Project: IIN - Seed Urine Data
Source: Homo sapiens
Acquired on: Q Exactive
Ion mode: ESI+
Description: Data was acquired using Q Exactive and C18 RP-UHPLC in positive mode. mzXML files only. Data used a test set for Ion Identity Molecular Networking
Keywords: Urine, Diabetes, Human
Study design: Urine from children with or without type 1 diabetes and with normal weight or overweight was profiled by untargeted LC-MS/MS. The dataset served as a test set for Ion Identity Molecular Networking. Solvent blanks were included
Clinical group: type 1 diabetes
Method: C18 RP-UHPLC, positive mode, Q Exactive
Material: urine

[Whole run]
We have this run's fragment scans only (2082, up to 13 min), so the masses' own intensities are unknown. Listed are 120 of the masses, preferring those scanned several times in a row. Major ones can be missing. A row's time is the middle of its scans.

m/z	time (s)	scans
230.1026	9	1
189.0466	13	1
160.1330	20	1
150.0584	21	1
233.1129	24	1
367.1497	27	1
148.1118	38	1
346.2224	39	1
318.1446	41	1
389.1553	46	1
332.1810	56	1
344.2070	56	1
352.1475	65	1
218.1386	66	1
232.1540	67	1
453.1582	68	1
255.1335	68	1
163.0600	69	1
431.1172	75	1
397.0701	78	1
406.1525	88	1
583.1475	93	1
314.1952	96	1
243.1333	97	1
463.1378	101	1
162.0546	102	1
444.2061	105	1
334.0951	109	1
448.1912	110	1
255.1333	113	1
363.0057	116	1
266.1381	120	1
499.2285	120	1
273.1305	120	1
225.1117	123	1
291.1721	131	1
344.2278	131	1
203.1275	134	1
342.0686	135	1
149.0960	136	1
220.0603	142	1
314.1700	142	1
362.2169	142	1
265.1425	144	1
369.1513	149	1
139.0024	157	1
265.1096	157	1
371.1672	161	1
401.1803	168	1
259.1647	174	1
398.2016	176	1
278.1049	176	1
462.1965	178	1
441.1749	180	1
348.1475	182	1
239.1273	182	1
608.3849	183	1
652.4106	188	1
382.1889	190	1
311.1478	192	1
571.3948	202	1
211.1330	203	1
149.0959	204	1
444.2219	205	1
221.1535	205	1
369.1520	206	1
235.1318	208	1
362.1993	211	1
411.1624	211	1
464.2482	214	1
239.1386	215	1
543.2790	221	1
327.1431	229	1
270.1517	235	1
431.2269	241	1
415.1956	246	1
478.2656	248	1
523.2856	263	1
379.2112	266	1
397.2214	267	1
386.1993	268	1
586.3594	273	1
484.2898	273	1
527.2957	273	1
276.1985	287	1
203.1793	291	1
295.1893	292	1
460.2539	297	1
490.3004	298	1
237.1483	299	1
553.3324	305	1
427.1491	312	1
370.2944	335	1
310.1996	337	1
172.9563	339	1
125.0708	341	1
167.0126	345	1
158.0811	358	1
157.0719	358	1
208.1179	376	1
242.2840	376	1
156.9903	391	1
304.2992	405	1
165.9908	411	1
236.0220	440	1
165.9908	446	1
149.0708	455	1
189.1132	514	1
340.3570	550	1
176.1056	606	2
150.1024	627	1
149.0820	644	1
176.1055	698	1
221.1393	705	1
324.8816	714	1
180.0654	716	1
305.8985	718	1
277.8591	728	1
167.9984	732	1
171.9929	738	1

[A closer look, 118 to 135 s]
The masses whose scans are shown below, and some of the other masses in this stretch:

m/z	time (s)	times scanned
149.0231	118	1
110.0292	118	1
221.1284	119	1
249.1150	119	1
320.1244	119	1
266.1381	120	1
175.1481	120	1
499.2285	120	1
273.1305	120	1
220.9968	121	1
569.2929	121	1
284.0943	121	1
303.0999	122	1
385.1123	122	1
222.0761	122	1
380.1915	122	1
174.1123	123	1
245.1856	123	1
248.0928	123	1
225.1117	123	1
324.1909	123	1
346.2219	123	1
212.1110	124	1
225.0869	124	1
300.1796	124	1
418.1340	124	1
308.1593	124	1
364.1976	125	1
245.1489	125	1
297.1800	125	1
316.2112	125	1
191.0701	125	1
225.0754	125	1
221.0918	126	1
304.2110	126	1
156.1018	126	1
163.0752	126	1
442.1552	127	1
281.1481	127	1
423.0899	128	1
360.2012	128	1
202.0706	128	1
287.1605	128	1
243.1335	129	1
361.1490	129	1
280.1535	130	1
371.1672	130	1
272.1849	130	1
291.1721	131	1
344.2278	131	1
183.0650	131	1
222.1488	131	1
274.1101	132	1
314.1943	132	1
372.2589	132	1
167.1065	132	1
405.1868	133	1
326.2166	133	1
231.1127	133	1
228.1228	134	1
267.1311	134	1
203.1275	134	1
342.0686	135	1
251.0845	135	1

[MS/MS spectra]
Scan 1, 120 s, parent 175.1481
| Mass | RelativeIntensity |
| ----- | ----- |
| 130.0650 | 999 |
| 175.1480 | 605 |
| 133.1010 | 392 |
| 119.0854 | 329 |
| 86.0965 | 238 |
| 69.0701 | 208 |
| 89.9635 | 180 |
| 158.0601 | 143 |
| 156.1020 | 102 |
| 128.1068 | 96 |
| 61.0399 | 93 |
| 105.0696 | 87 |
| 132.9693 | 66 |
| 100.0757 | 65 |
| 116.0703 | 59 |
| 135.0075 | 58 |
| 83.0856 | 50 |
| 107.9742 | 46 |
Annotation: Losses from the precursor: C3H6 to 133.1010, C4H8 to 119.0854. Small ions: 133.1010 C10H13+, 119.0854 C9H11+, 105.0696 C8H9+, 69.0701 C5H9+. No confident formula. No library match.

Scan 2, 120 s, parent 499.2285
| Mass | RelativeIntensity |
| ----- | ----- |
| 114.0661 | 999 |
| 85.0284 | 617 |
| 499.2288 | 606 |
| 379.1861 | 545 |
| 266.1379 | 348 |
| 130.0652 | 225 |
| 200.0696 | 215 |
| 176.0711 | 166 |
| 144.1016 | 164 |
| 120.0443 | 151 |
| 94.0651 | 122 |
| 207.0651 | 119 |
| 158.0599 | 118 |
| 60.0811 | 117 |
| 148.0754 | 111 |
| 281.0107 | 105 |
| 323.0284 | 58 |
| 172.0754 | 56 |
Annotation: C23H35N2O10+; most likely C23H34N2O10 as [M+H]+. No structure assigned. Confidence 0.82.
Assigned peaks: 499.2288 = C23H35N2O10+ (precursor) | 379.1861 = C19H27N2O6+ | 266.1379 = C14H20NO4+ | 207.0651 = C11H11O4+ | 200.0696 = C12H10NO2+ | 176.0711 = C10H10NO2+ | 172.0754 = C11H10NO+ | 158.0599 = C10H8NO+ | 148.0754 = C9H10NO+ | 144.1016 = C7H14NO2+ | 130.0652 = C9H8N+ | 120.0443 = C7H6NO+ | 94.0651 = C6H8N+ | 85.0284 = C4H5O2+ | 60.0811 = C3H10N+
Chance of each structure for C23H34N2O10 [M+H]+: 15% C[N+](C)(C)CC(CC(=O)[O-])OC(=O)CCC(=O)c1ccccc1NC1OC(CO)C(O)C(O)C1O (in silico) | 85% something else

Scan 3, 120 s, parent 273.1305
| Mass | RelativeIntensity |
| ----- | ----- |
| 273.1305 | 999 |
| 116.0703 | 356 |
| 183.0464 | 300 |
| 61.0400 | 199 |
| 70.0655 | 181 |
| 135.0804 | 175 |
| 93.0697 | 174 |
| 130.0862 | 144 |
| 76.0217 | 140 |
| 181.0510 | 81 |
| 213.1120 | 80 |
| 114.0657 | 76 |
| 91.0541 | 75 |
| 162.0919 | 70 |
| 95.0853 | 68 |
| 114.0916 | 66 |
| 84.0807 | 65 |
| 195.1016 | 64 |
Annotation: Small ions: 135.0804 C9H11O+, 130.0862 C6H12NO2+, 116.0703 C5H10NO2+, 114.0916 C6H12NO+, 114.0657 C4H8N3O+, 95.0853 C7H11+, 93.0697 C7H9+, 91.0541 C7H7+, 84.0807 C5H10N+, 70.0655 C4H8N+. No confident formula. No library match.

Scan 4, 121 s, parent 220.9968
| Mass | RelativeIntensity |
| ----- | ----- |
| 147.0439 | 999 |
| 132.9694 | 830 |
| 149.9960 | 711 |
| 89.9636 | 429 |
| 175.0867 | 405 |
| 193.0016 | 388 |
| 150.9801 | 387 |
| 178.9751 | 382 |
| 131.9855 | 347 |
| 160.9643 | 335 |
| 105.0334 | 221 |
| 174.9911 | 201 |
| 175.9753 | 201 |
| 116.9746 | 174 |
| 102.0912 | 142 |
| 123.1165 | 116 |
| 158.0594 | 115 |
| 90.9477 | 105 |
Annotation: Probably not a sample metabolite as such: iron adduct ion, FeC3H9N4O4+. Confidence 0.94.

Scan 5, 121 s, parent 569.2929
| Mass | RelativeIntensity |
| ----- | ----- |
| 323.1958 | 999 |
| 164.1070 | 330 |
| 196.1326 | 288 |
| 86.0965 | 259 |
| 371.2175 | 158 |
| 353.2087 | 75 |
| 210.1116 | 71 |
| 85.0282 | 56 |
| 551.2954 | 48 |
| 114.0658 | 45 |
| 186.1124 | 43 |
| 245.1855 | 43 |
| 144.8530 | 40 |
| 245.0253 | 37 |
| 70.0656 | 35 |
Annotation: Small ions: 164.1070 C10H14NO+, 86.0965 C5H12N+, 85.0282 C4H5O2+. No confident formula. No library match.

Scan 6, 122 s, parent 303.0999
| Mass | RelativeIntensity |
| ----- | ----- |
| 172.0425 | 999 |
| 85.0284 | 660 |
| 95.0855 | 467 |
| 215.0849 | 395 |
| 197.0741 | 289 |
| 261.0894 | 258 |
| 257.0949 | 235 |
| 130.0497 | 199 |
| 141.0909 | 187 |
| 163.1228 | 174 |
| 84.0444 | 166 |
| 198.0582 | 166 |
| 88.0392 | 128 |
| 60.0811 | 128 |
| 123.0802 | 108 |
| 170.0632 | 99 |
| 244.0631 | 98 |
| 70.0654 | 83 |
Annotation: C12H19N2O5S+; most likely C12H18N2O5S as [M+H]+. No structure assigned. Confidence 0.88. Likely class: Carboxylic acids and derivatives.
Assigned peaks: 261.0894 = C10H17N2O4S+ (loss of C2H2O) | 257.0949 = C11H17N2O3S+ (loss of CH2O2) | 244.0631 = C10H14NO4S+ (loss of C2H5NO) | 215.0849 = C9H15N2O2S+ (loss of C3H4O3) | 198.0582 = C9H12NO2S+ | 197.0741 = C9H13N2OS+ | 172.0425 = C7H10NO2S+ | 170.0632 = C8H12NOS+ | 163.1228 = C10H15N2+ | 141.0909 = C8H13O2+ | 130.0497 = C5H8NO3+ | 123.0802 = C8H11O+ | 95.0855 = C7H11+ | 88.0392 = C3H6NO2+ | 85.0284 = C4H5O2+ | 84.0444 = C4H6NO+ | 70.0654 = C4H8N+ | 60.0811 = C3H10N+

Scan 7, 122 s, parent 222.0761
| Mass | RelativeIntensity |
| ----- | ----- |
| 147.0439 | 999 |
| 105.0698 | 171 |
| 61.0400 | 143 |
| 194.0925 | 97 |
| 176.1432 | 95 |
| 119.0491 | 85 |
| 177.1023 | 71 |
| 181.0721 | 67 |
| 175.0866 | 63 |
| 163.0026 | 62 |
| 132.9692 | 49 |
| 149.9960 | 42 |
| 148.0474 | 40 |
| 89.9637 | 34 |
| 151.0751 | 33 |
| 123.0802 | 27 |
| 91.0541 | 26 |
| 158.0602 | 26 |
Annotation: The ion is C11H12NO4+. Confidence 0.94.
Assigned peaks: 147.0439 = C9H7O2+ (loss of C2H5NO2) | 119.0491 = C8H7O+ | 105.0698 = C8H9+

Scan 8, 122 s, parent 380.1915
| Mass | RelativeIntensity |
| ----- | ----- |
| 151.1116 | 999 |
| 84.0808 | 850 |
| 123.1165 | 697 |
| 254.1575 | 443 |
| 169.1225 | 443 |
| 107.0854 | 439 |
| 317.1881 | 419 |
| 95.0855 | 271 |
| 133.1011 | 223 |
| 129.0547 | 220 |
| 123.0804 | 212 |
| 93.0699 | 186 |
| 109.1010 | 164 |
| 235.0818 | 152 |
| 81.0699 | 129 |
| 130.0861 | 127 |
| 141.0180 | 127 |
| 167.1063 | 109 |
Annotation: Tentative composition C16H30NO9+. A better scan would help confirm this. Confidence 0.85.
Assigned peaks: 235.0818 = C9H15O7+ | 169.1225 = C10H17O2+ | 167.1063 = C10H15O2+ | 151.1116 = C10H15O+ | 141.0180 = C6H5O4+ | 133.1011 = C10H13+ | 129.0547 = C6H9O3+ | 123.1165 = C9H15+ | 123.0804 = C8H11O+ | 109.1010 = C8H13+ | 107.0854 = C8H11+ | 95.0855 = C7H11+ | 93.0699 = C7H9+ | 81.0699 = C6H9+

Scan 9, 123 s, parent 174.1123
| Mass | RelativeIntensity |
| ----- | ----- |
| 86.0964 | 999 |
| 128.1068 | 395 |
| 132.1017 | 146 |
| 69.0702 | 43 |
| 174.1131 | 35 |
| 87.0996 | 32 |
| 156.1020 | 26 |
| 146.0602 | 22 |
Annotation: [M+H]+ of C8H15NO3; a weak lead is N-acetyl-l-leucine, CC(=O)NC(CC(C)C)C(=O)O or something close to it. Confidence 0.63. Likely class: Carboxylic acids and derivatives.
Assigned peaks: 174.1131 = C8H16NO3+ (precursor) | 132.1017 = C6H14NO2+ (loss of C2H2O) | 128.1068 = C7H14NO+ (loss of CH2O2) | 86.0964 = C5H12N+ (loss of C3H4O3) | 69.0702 = C5H9+

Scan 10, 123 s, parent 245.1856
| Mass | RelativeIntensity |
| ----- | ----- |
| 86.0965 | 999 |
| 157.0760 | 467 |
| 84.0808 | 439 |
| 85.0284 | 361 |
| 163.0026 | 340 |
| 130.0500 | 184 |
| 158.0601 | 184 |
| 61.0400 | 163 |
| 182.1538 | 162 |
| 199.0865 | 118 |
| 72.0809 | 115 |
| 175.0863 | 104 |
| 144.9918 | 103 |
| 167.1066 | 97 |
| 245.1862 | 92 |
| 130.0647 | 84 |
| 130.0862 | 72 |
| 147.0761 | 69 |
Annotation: Tentative composition C12H25N2O3+. Confidence 0.61. Likely class: Carboxylic acids and derivatives.
Assigned peaks: 245.1862 = C12H25N2O3+ (precursor) | 182.1538 = C11H20NO+ (loss of CH5NO2) | 167.1066 = C10H15O2+ | 147.0761 = C5H11N2O3+ (loss of C7H14) | 130.0862 = C6H12NO2+ | 130.0647 = C9H8N+ | 130.0500 = C5H8NO3+ | 86.0965 = C5H12N+ | 85.0284 = C4H5O2+ | 84.0808 = C5H10N+ | 72.0809 = C4H10N+

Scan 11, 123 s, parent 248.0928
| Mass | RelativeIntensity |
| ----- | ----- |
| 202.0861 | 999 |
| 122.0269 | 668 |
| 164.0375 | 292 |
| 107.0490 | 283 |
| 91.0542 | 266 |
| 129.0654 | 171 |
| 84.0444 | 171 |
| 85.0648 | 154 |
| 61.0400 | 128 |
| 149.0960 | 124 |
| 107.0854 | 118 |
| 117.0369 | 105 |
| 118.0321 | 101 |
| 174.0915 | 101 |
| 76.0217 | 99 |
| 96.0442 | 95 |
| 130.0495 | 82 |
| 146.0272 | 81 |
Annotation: Small ions: 149.0960 C10H13O+, 130.0495 C5H8NO3+, 107.0854 C8H11+, 107.0490 C7H7O+, 96.0442 C5H6NO+, 91.0542 C7H7+, 85.0648 C5H9O+, 84.0444 C4H6NO+. No confident formula. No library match.

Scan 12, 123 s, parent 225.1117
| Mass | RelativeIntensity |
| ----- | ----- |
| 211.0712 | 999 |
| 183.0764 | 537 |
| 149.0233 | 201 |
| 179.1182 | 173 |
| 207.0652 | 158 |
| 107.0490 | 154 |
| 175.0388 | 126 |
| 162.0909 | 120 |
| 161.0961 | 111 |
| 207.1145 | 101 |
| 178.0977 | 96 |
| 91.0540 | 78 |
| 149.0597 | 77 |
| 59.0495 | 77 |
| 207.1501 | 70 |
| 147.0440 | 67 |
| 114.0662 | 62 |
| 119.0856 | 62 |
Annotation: C12H17O4+; most likely C12H16O4 as [M+H]+. No structure assigned. Some main peaks are unassigned, so the spectrum may be mixed.

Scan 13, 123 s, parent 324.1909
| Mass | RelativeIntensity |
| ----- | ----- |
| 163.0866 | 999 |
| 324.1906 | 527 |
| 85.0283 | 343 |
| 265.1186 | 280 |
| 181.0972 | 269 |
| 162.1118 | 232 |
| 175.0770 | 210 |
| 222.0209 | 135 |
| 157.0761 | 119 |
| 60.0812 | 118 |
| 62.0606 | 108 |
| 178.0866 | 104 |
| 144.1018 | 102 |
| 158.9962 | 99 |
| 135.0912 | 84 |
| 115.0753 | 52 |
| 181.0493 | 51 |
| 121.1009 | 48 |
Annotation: Tentative composition C16H26N3O4+. Confidence 0.51.
Assigned peaks: 324.1906 = C16H26N3O4+ (precursor) | 265.1186 = C13H17N2O4+ (loss of C3H9N) | 181.0972 = C9H13N2O2+ | 181.0493 = C9H9O4+ | 178.0866 = C10H12NO2+ | 163.0866 = C9H11N2O+ | 162.1118 = C7H16NO3+ | 157.0761 = C10H9N2+ | 144.1018 = C7H14NO2+ | 135.0912 = C8H11N2+ | 121.1009 = C9H13+ | 115.0753 = C6H11O2+ | 85.0283 = C4H5O2+ | 62.0606 = C2H8NO+ | 60.0812 = C3H10N+

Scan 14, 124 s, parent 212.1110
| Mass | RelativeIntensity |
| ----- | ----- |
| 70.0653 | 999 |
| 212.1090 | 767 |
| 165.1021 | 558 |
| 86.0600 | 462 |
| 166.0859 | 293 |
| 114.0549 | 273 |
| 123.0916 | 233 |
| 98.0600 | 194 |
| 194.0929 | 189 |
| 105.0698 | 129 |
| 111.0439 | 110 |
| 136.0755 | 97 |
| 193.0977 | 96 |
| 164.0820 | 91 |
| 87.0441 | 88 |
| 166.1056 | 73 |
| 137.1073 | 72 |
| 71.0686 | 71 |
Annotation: C10H15N2O3+; most likely C10H14N2O3 as [M+H]+. No structure assigned. The selected precursor is its M+1 isotope peak. Confidence 0.83.

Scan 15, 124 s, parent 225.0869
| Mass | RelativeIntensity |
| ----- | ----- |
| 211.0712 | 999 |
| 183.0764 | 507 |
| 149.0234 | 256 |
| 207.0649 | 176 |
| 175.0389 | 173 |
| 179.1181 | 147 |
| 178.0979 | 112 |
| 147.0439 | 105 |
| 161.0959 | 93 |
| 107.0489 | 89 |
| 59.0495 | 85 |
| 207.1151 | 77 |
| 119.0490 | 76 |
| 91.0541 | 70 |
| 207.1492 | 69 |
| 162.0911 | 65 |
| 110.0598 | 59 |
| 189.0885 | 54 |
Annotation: Tentative composition C10H13N2O4+. This spectrum alone may not be enough to confirm it. Confidence 0.83.
Assigned peaks: 211.0712 = C9H11N2O4+ (loss of CH2) | 183.0764 = C8H11N2O3+ (loss of C2H2O) | 149.0234 = C8H5O3+ (loss of C2H8N2O) | 147.0439 = C9H7O2+ (loss of CH6N2O2) | 119.0490 = C8H7O+ | 110.0598 = C6H8NO+ | 107.0489 = C7H7O+ | 91.0541 = C7H7+ | 59.0495 = C3H7O+

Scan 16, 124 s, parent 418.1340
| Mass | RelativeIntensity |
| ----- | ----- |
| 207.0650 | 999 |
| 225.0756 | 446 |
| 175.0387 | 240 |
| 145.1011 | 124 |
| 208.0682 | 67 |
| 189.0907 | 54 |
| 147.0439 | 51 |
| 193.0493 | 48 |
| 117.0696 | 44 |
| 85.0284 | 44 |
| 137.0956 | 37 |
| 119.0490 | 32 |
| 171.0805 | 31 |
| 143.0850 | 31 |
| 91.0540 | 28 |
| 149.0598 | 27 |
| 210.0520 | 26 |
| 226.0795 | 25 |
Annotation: [M+NH4]+ of C17H20O11; a weak lead is Sinapic acid glucuronide, COc1cc(C=CC(=O)O)cc(OC)c1OC1OC(C(=O)O)C(O)C(O)C1O or something close to it. Confidence 0.52. Likely class: Organooxygen compounds.
Assigned peaks: 225.0756 = C11H13O5+ | 207.0650 = C11H11O4+ | 193.0493 = C10H9O4+ | 189.0907 = C12H13O2+ | 175.0387 = C10H7O3+ | 147.0439 = C9H7O2+ | 145.1011 = C11H13+ | 117.0696 = C9H9+ | 85.0284 = C4H5O2+
Chance of each structure for C17H20O11 [M+NH4]+: 11% Sinapic acid glucuronide, COc1cc(C=CC(=O)O)cc(OC)c1OC1OC(C(=O)O)C(O)C(O)C1O | 89% something else

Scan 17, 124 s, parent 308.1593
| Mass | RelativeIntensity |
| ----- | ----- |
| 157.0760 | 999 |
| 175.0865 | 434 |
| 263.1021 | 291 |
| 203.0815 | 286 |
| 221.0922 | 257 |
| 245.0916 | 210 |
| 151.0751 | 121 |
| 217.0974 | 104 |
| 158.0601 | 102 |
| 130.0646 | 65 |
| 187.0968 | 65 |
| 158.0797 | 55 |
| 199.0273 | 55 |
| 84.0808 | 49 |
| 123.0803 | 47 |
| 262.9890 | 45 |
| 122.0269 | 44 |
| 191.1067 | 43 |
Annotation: Losses from the precursor: C2H7N to 263.1021, C3H9NO2 to 217.0974. Candidate ion formulas, none certain: C15H22N3O4+, score 0.51. Top candidate: [M+H]+ of C15H21N3O4. Assuming C15H22N3O4+: assigned ions: 263.1021 C13H15N2O4+, 245.0916 C13H13N2O3+, 221.0922 C11H13N2O3+, 217.0974 C12H13N2O2+, 203.0815 C11H11N2O2+, 191.1067 C12H15O2+, 187.0968 C9H15O4+, 175.0865 C10H11N2O+, 158.0601 C10H8NO+, 157.0760 C10H9N2+, 151.0751 C9H11O2+, 130.0646 C9H8N+, 123.0803 C8H11O+, 84.0808 C5H10N+. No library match.

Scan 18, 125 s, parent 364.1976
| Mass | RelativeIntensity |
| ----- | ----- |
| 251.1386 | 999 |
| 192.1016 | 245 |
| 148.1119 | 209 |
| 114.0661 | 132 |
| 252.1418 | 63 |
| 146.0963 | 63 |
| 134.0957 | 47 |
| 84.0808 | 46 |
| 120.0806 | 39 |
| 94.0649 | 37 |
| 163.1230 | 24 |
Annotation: Tentative composition C16H30NO8+. A better scan would help confirm this.

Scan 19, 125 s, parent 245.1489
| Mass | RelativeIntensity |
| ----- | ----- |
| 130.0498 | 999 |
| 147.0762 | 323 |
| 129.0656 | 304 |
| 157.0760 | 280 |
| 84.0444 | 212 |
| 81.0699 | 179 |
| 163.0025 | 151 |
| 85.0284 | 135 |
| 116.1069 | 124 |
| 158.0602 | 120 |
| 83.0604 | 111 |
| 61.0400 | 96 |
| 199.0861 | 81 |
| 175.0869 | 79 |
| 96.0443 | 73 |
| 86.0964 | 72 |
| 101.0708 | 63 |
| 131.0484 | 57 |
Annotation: Tentatively isocaproylglutamine, CC(C)CCC(=O)NC(CCC(N)=O)C(=O)O (C11H20N2O4, [M+H]+). Confidence 0.62. Likely class: Carboxylic acids and derivatives.
Assigned peaks: 175.0869 = C10H11N2O+ | 157.0760 = C10H9N2+ | 147.0762 = C5H11N2O3+ (loss of C6H10O) | 131.0484 = C9H7O+ | 130.0498 = C5H8NO3+ | 129.0656 = C5H9N2O2+ | 116.1069 = C6H14NO+ | 101.0708 = C4H9N2O+ | 96.0443 = C5H6NO+ | 86.0964 = C5H12N+ | 85.0284 = C4H5O2+ | 84.0444 = C4H6NO+ | 83.0604 = C4H7N2+ | 81.0699 = C6H9+
Chance of each structure for C11H20N2O4 [M+H]+: 62% isocaproylglutamine, CC(C)CCC(=O)NC(CCC(N)=O)C(=O)O | 17% hexanoylglutamine, CCCCCC(=O)NC(CCC(N)=O)C(=O)O | 21% something else

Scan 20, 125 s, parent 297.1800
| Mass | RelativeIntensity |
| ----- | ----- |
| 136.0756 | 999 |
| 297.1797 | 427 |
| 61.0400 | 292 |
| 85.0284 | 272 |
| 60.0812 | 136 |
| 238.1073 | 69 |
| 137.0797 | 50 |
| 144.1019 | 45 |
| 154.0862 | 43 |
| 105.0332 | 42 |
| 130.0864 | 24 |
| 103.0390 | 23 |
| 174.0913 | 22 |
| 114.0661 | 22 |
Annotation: Tentative composition C15H25N2O4+. This ion alone may not settle the call. Confidence 0.87.
Assigned peaks: 297.1797 = C15H25N2O4+ (precursor) | 238.1073 = C12H16NO4+ (loss of C3H9N) | 154.0862 = C8H12NO2+ | 144.1019 = C7H14NO2+ | 136.0756 = C8H10NO+ | 105.0332 = C7H5O+ | 85.0284 = C4H5O2+ | 60.0812 = C3H10N+

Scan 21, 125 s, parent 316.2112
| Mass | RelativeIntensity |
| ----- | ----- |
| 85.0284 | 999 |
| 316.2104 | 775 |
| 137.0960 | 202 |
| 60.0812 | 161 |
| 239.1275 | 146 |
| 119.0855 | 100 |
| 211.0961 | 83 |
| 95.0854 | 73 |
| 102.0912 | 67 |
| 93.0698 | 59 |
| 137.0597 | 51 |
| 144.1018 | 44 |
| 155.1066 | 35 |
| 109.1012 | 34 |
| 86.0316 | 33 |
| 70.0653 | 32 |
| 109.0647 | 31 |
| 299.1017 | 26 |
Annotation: Fragments are those of a acylcarnitine. Mass fits CAR 9:1;O, C16H29NO5, as [M+H]+.
Assigned peaks: 316.2104 = C16H30NO5+ (precursor) | 239.1275 = C13H19O4+ | 144.1018 = C7H14NO2+ | 137.0960 = C9H13O+ | 137.0597 = C8H9O2+ | 119.0855 = C9H11+ | 102.0912 = C5H12NO+ | 95.0854 = C7H11+ | 93.0698 = C7H9+ | 85.0284 = C4H5O2+ | 60.0812 = C3H10N+

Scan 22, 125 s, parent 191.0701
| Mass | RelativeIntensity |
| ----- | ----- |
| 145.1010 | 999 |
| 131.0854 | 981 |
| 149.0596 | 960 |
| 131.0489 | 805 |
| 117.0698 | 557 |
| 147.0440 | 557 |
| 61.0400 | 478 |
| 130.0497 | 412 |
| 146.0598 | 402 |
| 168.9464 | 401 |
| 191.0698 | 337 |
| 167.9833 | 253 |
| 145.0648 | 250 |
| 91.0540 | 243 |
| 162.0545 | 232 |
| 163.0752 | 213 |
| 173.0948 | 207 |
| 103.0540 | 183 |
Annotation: Losses from the precursor: C2H2O to 149.0596, CH2O2 to 145.0648, C2H4O2 to 131.0489, C2H2O3 to 117.0698. Small ions: 131.0854 C10H11+, 117.0698 C9H9+, 103.0540 C8H7+, 91.0540 C7H7+. No confident formula. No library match.

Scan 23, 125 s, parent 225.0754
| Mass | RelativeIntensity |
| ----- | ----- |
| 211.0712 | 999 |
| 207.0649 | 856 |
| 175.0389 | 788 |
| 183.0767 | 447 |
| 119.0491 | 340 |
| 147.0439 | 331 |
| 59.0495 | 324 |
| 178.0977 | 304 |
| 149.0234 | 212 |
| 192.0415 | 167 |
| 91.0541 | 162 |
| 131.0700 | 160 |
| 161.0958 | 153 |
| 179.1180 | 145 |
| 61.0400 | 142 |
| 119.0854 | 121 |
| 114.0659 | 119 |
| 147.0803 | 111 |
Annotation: The ion is C11H13O5+. Confidence 0.99.
Assigned peaks: 207.0649 = C11H11O4+ (loss of H2O) | 192.0415 = C10H8O4+• | 175.0389 = C10H7O3+ | 149.0234 = C8H5O3+ (loss of C3H8O2) | 147.0803 = C10H11O+ (loss of CH2O4) | 147.0439 = C9H7O2+ (loss of C2H6O3) | 119.0854 = C9H11+ | 119.0491 = C8H7O+ | 91.0541 = C7H7+ | 59.0495 = C3H7O+

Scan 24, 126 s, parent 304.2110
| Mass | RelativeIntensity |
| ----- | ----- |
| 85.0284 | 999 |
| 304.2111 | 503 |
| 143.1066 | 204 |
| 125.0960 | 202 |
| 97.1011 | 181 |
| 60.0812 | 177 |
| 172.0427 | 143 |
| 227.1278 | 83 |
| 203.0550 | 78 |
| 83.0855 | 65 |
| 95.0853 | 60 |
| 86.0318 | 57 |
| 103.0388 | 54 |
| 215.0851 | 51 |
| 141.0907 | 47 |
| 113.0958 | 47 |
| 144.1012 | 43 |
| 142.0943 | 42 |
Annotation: [M+H]+ of CAR 8:0;O, C15H29NO5 (rule-based lipid annotation).
Assigned peaks: 304.2111 = C15H30NO5+ (precursor) | 227.1278 = C12H19O4+ | 144.1012 = C7H14NO2+ | 143.1066 = C8H15O2+ | 141.0907 = C8H13O2+ | 125.0960 = C8H13O+ | 113.0958 = C7H13O+ | 103.0388 = C4H7O3+ | 97.1011 = C7H13+ | 95.0853 = C7H11+ | 85.0284 = C4H5O2+ | 83.0855 = C6H11+ | 60.0812 = C3H10N+

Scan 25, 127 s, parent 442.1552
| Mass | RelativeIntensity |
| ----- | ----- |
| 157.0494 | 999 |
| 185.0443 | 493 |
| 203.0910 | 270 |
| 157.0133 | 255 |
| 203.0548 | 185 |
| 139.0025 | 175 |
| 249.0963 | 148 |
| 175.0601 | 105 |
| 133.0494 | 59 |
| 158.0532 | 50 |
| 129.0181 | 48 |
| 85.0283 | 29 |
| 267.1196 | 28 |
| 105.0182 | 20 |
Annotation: C16H28NO13+; most likely C16H24O13 as [M+NH4]+. No structure assigned. Confidence 1.00. Likely class: Carboxylic acids and derivatives.
Assigned peaks: 249.0963 = C10H17O7+ | 203.0910 = C9H15O5+ | 203.0548 = C8H11O6+ | 185.0443 = C8H9O5+ | 175.0601 = C7H11O5+ | 157.0494 = C7H9O4+ | 157.0133 = C6H5O5+ | 133.0494 = C5H9O4+ | 129.0181 = C5H5O4+

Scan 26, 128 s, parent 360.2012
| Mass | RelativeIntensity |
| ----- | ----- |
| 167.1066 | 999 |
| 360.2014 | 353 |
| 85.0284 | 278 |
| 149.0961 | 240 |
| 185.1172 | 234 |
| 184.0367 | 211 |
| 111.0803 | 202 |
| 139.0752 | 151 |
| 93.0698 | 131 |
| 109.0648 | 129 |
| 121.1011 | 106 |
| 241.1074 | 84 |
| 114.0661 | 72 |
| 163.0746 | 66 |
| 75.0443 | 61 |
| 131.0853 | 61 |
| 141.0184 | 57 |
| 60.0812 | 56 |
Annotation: The ion is C17H30NO7+. Confidence 0.97. Likely class: Fatty Acyls.
Assigned peaks: 360.2014 = C17H30NO7+ (precursor) | 241.1074 = C12H17O5+ | 185.1172 = C10H17O3+ | 184.0367 = C8H8O5+• | 167.1066 = C10H15O2+ | 163.0746 = C10H11O2+ | 149.0961 = C10H13O+ | 141.0184 = C6H5O4+ | 139.0752 = C8H11O2+ | 131.0853 = C10H11+ | 121.1011 = C9H13+ | 111.0803 = C7H11O+ | 109.0648 = C7H9O+ | 93.0698 = C7H9+ | 85.0284 = C4H5O2+ | 75.0443 = C3H7O2+ | 60.0812 = C3H10N+

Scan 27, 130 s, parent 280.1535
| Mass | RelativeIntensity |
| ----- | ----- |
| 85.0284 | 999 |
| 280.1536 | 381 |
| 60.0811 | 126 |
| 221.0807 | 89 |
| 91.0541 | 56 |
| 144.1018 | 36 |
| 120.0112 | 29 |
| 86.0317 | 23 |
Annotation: Phenylacetyl-carnitine, C15H22NO4, [M]+, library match (level 2). SMILES O=C(O)CC(C[N+](C)(C)C)OC(=O)Cc1ccccc1.
Assigned peaks: 280.1536 = C15H22NO4+ (precursor) | 221.0807 = C12H13O4+ (piece *CC(CC(=O)O)OC(=O)Cc1ccccc1) | 144.1018 = C7H14NO2+ | 91.0541 = C7H7+ benzyl/tropylium | 85.0284 = C4H5O2+ acylcarnitine marker | 60.0811 = C3H10N+ protonated trimethylamine

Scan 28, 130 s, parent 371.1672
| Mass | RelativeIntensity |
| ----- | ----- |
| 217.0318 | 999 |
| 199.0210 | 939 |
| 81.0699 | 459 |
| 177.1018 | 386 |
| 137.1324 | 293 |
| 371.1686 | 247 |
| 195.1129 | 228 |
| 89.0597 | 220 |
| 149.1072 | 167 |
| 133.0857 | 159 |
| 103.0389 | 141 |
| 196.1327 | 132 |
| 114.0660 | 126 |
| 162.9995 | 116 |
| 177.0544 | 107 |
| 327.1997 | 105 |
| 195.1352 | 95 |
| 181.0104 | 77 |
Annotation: C16H28NaO8+; most likely C16H28O8 as [M+Na]+. No structure assigned. Confidence 0.92.
Assigned peaks: 371.1686 = C16H28NaO8+ (precursor) | 217.0318 = C6H10NaO7+ | 199.0210 = C6H8NaO6+ | 195.1352 = C10H20NaO2+ | 181.0104 = C6H6NaO5+ | 177.0544 = C10H9O3+ | 137.1324 = C10H17+ | 133.0857 = C6H13O3+ | 103.0389 = C4H7O3+ | 89.0597 = C4H9O2+ | 81.0699 = C6H9+

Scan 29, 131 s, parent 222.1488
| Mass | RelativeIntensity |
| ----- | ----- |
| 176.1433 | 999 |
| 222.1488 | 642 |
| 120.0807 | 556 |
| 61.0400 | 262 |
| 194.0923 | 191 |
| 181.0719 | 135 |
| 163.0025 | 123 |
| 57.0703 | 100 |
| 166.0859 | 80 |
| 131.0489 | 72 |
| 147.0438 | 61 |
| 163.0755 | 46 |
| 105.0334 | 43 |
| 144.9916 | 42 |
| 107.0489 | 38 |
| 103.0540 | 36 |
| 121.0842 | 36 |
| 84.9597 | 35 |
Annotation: The ion is C13H20NO2+. Confidence 1.00. Likely class: Carboxylic acids and derivatives.
Assigned peaks: 222.1488 = C13H20NO2+ (precursor) | 176.1433 = C12H18N+ (loss of CH2O2) | 166.0859 = C9H12NO2+ (loss of C4H8) | 163.0755 = C10H11O2+ (loss of C3H9N) | 120.0807 = C8H10N+ | 105.0334 = C7H5O+ | 57.0703 = C4H9+

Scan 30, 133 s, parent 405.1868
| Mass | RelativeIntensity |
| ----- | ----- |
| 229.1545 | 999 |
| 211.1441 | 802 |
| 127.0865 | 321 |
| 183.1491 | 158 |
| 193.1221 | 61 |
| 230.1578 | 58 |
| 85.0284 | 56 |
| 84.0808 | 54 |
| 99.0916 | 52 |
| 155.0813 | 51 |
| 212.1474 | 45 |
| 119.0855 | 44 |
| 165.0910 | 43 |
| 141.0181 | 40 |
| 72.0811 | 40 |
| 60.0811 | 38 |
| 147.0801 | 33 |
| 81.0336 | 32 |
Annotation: Candidate ion formulas, none certain: C18H33N2O4S2+, score 0.64; C17H29N2O9+, score 0.25. Top candidate: [M+H]+ of C18H32N2O4S2. Assuming C18H33N2O4S2+: fragment formulas: 229.1545 C11H21N2O3+, 211.1441 C11H19N2O2+, 193.1221 C12H17O2+, 183.1491 C10H19N2O+, 165.0910 C10H13O2+, 155.0813 C7H11N2O2+, 127.0865 C6H11N2O+, 119.0855 C9H11+, 99.0916 C5H11N2+, 85.0284 C4H5O2+, 84.0808 C5H10N+. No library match.

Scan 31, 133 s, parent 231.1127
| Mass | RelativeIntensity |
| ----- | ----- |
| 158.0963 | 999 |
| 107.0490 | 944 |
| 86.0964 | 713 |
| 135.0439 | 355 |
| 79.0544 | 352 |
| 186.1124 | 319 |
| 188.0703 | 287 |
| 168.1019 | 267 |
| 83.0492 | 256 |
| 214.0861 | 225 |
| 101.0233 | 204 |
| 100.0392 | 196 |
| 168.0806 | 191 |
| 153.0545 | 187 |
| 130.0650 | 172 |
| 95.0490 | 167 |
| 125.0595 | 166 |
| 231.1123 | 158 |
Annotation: Likely Tetrahydroharman-3-carboxylic acid, CC1NC(C(=O)O)Cc2c1[nH]c1ccccc21 (C13H14N2O2, [M+H]+). Confidence 0.84.
Assigned peaks: 231.1123 = C13H15N2O2+ (precursor) | 214.0861 = C13H12NO2+ (loss of NH3) | 188.0703 = C11H10NO2+ (loss of C2H5N) | 168.0806 = C12H10N+ (loss of CH5NO2) | 158.0963 = C11H12N+ (loss of C2H3NO2) | 135.0439 = C8H7O2+ (loss of C5H8N2) | 130.0650 = C9H8N+ indolylmethyl (quinolinium) | 125.0595 = C7H9O2+ | 107.0490 = C7H7O+ | 100.0392 = C4H6NO2+ | 95.0490 = C6H7O+ | 83.0492 = C5H7O+ | 79.0544 = C6H7+
Chance of each structure for C13H14N2O2 [M+H]+: 84% Tetrahydroharman-3-carboxylic acid, CC1NC(C(=O)O)Cc2c1[nH]c1ccccc21 | 16% something else

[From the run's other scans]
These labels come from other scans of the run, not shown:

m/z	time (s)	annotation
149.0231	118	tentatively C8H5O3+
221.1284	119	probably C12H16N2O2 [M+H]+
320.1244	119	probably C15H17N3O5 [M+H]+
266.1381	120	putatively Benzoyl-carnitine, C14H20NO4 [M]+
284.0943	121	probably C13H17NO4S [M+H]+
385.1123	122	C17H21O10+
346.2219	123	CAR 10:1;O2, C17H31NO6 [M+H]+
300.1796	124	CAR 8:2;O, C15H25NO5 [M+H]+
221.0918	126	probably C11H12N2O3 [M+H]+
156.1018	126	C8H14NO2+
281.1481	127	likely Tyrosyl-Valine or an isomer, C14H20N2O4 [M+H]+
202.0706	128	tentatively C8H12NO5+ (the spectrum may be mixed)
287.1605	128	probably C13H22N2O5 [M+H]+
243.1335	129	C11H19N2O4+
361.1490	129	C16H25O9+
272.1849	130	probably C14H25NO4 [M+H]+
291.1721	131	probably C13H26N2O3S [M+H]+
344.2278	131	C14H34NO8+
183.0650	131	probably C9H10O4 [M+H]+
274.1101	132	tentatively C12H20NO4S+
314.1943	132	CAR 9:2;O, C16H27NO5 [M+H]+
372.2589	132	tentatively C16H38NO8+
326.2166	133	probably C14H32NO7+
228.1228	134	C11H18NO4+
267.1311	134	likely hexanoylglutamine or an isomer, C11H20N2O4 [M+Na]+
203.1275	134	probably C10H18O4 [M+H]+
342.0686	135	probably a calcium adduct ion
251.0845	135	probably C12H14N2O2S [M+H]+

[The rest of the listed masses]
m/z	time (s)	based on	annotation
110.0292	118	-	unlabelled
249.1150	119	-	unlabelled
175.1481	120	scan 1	unlabelled
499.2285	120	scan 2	probably C23H34N2O10 [M+H]+
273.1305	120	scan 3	unlabelled
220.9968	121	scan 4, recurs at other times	probably an iron adduct ion (perhaps background, or a peak's tail)
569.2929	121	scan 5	unlabelled
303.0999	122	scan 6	probably C12H18N2O5S [M+H]+
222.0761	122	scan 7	C11H12NO4+
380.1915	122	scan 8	tentatively C16H30NO9+
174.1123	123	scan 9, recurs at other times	tentatively N-acetyl-l-leucine or an isomer, C8H15NO3 [M+H]+ (perhaps background, or a peak's tail)
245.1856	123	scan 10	tentatively C12H25N2O3+
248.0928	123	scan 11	unlabelled
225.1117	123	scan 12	probably C12H16O4 [M+H]+ (the spectrum may be mixed)
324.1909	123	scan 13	tentatively C16H26N3O4+
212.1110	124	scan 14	perhaps an isotope peak of C10H15N2O3+
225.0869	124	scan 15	tentatively C10H13N2O4+
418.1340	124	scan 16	tentatively Sinapic acid glucuronide or an isomer, C17H20O11 [M+NH4]+
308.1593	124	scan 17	unlabelled
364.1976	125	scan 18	tentatively C16H30NO8+
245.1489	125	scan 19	tentatively isocaproylglutamine, C11H20N2O4 [M+H]+
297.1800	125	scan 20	tentatively C15H25N2O4+
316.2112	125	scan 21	CAR 9:1;O, C16H29NO5 [M+H]+
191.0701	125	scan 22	unlabelled
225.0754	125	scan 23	C11H13O5+
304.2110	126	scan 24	CAR 8:0;O, C15H29NO5 [M+H]+
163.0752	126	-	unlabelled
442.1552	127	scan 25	probably C16H24O13 [M+NH4]+
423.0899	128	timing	probably [M+Na]+ of the molecule that gives 418.1340 (tentatively Sinapic acid glucuronide or an isomer)
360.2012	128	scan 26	C17H30NO7+
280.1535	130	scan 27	putatively Phenylacetyl-carnitine, C15H22NO4 [M]+
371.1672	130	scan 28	probably C16H28O8 [M+Na]+
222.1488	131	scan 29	C13H20NO2+
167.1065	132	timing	probably [M+H-2H2O]+ of the molecule that gives 203.1275 (C10H18O4)
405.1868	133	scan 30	unlabelled
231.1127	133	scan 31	likely Tetrahydroharman-3-carboxylic acid, C13H14N2O2 [M+H]+

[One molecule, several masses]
- At 124 s, 2 masses probably come from one molecule, tentatively Sinapic acid glucuronide or an isomer (C17H20O11): 418.1340 [M+NH4]+ and 423.0899 [M+Na]+.
- At 134 s, 2 masses probably come from one molecule, C10H18O4: 203.1275 [M+H]+ and 167.1065 [M+H-2H2O]+.